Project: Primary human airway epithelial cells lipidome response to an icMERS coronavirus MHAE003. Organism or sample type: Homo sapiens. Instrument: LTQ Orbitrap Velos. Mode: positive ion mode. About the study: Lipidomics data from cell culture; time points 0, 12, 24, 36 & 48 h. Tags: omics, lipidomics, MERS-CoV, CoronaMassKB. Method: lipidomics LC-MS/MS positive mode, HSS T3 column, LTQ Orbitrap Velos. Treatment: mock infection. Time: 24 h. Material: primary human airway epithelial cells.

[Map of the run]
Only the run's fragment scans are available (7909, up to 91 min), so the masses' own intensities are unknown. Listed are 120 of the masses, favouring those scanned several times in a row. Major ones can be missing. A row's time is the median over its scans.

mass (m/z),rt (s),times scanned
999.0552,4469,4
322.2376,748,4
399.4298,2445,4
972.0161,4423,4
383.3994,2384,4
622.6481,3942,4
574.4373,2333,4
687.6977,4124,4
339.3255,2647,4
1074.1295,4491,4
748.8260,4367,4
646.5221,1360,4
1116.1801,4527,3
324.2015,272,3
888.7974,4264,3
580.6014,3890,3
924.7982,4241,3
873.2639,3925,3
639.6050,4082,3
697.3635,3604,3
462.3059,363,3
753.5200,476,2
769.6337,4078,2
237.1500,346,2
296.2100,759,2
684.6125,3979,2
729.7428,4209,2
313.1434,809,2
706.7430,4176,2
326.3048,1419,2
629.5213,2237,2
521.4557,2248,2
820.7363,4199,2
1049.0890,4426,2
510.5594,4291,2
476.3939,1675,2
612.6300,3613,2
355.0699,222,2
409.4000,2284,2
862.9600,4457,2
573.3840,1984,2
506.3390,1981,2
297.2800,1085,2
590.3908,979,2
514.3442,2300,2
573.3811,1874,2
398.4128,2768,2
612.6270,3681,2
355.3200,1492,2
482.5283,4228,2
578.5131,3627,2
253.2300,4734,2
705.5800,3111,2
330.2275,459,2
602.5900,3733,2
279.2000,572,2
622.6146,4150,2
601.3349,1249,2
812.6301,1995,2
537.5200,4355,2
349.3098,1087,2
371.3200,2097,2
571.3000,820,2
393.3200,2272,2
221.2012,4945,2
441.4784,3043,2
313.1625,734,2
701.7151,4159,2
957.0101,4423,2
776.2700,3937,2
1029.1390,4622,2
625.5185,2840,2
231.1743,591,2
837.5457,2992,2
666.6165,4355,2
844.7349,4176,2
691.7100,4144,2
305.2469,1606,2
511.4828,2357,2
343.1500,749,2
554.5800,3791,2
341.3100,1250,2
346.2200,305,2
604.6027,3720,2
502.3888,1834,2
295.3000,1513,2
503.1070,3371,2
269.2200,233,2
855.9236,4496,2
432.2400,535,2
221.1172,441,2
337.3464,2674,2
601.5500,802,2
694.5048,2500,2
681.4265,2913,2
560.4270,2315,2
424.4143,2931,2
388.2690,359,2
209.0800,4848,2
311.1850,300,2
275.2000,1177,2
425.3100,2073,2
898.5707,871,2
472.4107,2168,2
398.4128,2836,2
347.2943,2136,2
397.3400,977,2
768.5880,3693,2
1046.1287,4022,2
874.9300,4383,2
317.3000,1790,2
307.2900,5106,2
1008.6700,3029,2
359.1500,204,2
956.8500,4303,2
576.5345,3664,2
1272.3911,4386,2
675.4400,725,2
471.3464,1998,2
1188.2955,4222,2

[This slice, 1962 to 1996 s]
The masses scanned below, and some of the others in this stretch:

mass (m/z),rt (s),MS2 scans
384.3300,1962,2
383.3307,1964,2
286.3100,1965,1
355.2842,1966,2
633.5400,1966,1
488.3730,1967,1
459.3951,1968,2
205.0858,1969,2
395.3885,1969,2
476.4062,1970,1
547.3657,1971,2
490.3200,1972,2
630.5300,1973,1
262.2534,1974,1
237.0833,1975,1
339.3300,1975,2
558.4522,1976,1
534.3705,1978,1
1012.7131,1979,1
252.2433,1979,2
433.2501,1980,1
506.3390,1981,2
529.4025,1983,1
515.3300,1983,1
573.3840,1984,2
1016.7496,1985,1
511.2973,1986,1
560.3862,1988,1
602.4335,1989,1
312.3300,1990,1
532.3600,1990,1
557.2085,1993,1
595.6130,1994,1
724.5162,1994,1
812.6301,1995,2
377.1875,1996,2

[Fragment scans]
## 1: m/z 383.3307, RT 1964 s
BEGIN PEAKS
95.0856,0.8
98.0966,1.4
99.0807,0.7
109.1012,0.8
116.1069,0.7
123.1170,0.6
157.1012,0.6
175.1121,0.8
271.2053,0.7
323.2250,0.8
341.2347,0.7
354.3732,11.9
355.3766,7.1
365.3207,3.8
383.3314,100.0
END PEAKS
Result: Tentative composition C27H43O+. This scan alone may not settle the call.

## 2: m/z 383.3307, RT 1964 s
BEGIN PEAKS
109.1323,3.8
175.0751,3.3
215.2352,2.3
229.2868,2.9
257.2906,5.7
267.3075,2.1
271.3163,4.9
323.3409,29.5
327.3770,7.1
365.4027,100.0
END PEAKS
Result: Tentative composition C27H43O+. This scan alone may not settle the call. Much of the strong signal is not assigned to this ion.

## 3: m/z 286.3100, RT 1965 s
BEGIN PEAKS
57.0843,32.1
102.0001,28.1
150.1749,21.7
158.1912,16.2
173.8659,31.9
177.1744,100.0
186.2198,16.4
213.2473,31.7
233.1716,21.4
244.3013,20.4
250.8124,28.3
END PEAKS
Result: Tentative composition C18H40NO+. Much of the strong signal is not assigned to this ion.

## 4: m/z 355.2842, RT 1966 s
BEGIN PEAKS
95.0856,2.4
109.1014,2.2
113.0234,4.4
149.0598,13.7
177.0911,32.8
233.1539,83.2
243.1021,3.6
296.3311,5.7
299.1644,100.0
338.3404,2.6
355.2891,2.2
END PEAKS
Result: Tentative composition C21H39O4+. This scan alone may not settle the call.

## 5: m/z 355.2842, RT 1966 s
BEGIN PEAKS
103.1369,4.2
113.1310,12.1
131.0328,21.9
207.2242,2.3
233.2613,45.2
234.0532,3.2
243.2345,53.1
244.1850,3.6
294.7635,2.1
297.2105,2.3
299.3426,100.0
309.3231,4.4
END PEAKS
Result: Tentative composition C21H39O4+. This scan alone may not settle the call. Much of the strong signal is not assigned to this ion.

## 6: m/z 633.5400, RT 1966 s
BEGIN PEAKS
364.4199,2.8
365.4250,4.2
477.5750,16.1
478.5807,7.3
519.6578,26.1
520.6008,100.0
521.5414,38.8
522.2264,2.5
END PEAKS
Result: Reads as inorganic or metal-containing ion.

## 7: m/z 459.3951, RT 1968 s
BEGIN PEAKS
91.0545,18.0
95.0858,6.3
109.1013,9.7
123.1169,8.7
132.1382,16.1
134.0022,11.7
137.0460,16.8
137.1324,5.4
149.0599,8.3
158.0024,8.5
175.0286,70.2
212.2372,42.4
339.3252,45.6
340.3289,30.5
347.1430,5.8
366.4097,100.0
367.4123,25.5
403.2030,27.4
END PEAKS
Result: Small ions: 137.1324 C10H17+, 132.1382 C7H18NO+, 123.1169 C9H15+, 109.1013 C8H13+, 95.0858 C7H11+, 91.0545 C7H7+. Commonly read as 91.0545 (benzyl or tropylium), though other structures fit. Formula: undetermined. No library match.

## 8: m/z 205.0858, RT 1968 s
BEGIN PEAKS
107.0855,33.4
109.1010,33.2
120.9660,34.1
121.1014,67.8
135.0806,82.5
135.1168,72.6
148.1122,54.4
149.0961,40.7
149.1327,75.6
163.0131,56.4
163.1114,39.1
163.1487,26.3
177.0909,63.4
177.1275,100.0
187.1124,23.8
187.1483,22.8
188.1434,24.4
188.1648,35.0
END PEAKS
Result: Ion formula C12H13O3+; adduct and structure open.

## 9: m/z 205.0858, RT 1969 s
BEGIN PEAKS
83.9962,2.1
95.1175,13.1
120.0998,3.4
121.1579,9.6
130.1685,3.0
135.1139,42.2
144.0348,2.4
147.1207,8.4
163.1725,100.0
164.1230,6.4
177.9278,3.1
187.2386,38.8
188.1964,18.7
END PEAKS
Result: Ion formula C12H13O3+; adduct and structure open. This scan alone may not settle the call. Much of the strong signal is not assigned to this ion.

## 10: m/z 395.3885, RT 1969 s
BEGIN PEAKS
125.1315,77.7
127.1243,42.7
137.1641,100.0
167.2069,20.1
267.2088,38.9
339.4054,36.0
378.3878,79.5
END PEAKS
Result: Tentative composition C26H51O2+. Much of the strong signal is not assigned to this ion.

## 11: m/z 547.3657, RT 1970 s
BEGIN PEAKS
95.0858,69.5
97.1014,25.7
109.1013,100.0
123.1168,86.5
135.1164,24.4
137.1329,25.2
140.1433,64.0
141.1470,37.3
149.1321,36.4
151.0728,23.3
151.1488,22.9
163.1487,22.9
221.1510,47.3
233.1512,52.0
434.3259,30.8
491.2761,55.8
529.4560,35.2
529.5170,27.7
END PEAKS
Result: Small ions: 163.1487 C12H19+, 151.1488 C11H19+, 149.1321 C11H17+, 140.1433 C9H18N+, 137.1329 C10H17+, 135.1164 C10H15+, 123.1168 C9H15+, 109.1013 C8H13+, 97.1014 C7H13+, 95.0858 C7H11+. Formula: undetermined. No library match.

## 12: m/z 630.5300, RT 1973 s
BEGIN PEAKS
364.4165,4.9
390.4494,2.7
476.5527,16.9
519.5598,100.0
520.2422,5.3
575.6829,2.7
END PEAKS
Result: Reads as inorganic or metal-containing ion. This scan alone may not settle the call.

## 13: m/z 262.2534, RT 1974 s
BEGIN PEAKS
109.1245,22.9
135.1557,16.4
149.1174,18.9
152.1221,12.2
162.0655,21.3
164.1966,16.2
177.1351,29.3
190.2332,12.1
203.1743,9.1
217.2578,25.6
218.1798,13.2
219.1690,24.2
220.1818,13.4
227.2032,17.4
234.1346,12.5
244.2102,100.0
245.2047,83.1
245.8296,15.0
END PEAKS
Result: Tentative composition C18H32N+. This scan alone may not settle the call.

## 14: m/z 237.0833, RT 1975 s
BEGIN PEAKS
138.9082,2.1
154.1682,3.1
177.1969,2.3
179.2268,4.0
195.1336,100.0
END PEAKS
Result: Reads as inorganic or metal-containing ion. This scan alone may not settle the call.

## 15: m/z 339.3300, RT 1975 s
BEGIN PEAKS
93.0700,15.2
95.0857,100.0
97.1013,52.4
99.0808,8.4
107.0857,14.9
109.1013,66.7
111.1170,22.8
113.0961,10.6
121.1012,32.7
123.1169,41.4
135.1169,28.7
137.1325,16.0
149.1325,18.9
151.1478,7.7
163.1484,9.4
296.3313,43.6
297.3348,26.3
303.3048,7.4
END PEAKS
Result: Small ions: 137.1325 C10H17+, 135.1169 C10H15+, 123.1169 C9H15+, 121.1012 C9H13+, 111.1170 C8H15+, 109.1013 C8H13+, 107.0857 C8H11+, 97.1013 C7H13+, 95.0857 C7H11+, 93.0700 C7H9+. Formula: undetermined. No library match.

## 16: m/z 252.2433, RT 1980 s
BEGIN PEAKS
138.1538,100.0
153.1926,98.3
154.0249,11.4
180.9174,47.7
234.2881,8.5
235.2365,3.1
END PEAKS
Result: Ion formula C15H30N3+; adduct and structure open. This scan alone may not settle the call. Much of the strong signal is not assigned to this ion.

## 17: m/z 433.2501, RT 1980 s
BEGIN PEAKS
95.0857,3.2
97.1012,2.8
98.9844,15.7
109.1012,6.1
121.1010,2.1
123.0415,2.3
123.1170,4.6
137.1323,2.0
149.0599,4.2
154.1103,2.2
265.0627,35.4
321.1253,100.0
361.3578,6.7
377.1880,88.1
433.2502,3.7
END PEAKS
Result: Ion C25H38O4P+, likely [M+H]+ of C25H37O4P; structure open.
Annotated peaks:
  98.9844: H4O4P+
  109.1012: C8H13+
  123.1170: C9H15+
  265.0627: C13H14O4P+
  321.1253: C17H22O4P+
  377.1880: C21H30O4P+ (loss of C4H8)
  433.2502: precursor

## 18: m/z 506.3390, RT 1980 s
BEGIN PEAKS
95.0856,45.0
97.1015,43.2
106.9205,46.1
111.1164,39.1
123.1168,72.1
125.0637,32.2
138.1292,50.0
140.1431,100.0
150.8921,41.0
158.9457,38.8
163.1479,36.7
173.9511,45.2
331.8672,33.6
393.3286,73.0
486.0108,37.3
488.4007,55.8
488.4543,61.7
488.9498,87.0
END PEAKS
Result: Tentative composition C29H49NO4P+. Another ion of the same compound would help confirm this.

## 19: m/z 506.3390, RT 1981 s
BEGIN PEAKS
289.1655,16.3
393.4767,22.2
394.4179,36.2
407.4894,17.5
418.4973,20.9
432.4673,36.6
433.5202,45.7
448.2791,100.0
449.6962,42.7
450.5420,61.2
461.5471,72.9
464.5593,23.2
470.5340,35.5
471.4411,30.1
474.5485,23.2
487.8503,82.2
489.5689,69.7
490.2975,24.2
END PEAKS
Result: Tentative composition C29H49NO4P+. Another ion of the same compound would help confirm this.

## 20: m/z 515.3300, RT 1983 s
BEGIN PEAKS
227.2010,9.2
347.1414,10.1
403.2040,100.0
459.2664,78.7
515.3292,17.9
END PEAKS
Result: Ion C31H48O4P+, likely [M+H]+ of C31H47O4P; structure open.
Annotated peaks:
  347.1414: C19H24O4P+
  403.2040: C23H32O4P+
  459.2664: C27H40O4P+ (loss of C4H8)
  515.3292: precursor

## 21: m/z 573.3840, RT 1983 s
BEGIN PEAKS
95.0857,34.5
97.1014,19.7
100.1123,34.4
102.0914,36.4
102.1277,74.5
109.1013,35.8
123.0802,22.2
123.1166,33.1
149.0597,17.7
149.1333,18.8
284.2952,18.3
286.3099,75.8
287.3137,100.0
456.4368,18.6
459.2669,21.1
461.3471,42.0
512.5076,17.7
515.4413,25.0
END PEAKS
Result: Small ions: 149.1333 C11H17+, 123.1166 C9H15+, 109.1013 C8H13+, 102.1277 C6H16N+, 100.1123 C6H14N+, 97.1014 C7H13+, 95.0857 C7H11+. Formula: undetermined. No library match.

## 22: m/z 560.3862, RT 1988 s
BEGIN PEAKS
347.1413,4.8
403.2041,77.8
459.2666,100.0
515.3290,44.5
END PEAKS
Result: Neutral losses: C2H7N to 515.3290. Ranked ion formulas (unconfirmed): C33H55NO4P+, score 0.14. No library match.

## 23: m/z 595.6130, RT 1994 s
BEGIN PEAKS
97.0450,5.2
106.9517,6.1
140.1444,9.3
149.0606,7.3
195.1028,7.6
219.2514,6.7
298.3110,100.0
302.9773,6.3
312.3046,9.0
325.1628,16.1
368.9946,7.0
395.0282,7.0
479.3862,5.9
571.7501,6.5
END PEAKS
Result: Tentative composition C38H79N2O2+.
Annotated peaks:
  140.1444: C9H18N+
  298.3110: C19H40NO+

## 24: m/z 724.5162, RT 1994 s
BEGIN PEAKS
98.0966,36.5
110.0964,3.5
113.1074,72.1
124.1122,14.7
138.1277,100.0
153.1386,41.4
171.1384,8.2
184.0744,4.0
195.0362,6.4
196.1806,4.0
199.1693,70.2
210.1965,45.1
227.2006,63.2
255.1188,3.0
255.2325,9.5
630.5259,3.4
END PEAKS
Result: Small ions: 153.1386 C9H17N2+, 138.1277 C9H16N+, 124.1122 C8H14N+, 113.1074 C6H13N2+, 98.0966 C6H12N+. Formula: undetermined. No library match.

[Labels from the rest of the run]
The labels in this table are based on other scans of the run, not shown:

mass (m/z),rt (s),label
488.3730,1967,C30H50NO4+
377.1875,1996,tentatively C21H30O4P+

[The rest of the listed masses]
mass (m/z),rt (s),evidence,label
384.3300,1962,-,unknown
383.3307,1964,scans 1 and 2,tentatively C27H43O+
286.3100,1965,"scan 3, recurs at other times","tentatively C18H40NO+ (the spectrum may be mixed) (perhaps background, or a peak's tail)"
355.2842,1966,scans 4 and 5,tentatively C21H39O4+
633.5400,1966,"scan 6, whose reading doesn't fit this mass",unknown
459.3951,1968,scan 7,unknown
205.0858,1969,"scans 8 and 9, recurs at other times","probably C12H13O3+ (perhaps background, or a peak's tail)"
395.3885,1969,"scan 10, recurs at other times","tentatively C26H51O2+ (the spectrum may be mixed) (perhaps background, or a peak's tail)"
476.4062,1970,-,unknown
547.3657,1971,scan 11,unknown
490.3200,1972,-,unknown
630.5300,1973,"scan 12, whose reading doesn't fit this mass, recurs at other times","unknown (perhaps background, or a peak's tail)"
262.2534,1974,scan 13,tentatively C18H32N+
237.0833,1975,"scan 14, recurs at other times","probably an inorganic or metal-containing ion (perhaps background, or a peak's tail)"
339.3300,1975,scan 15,unknown
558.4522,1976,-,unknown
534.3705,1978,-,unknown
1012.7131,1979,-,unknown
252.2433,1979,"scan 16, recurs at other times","probably C15H30N3+ (the spectrum may be mixed) (perhaps background, or a peak's tail)"
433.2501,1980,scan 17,probably C25H37O4P [M+H]+
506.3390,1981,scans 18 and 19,tentatively C29H49NO4P+
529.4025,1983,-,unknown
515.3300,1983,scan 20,probably C31H47O4P [M+H]+
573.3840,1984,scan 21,unknown
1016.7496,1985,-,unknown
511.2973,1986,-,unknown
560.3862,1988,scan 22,unknown
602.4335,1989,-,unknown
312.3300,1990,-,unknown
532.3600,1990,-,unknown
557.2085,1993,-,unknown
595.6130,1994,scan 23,tentatively C38H79N2O2+
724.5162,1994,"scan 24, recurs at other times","unknown (perhaps background, or a peak's tail)"
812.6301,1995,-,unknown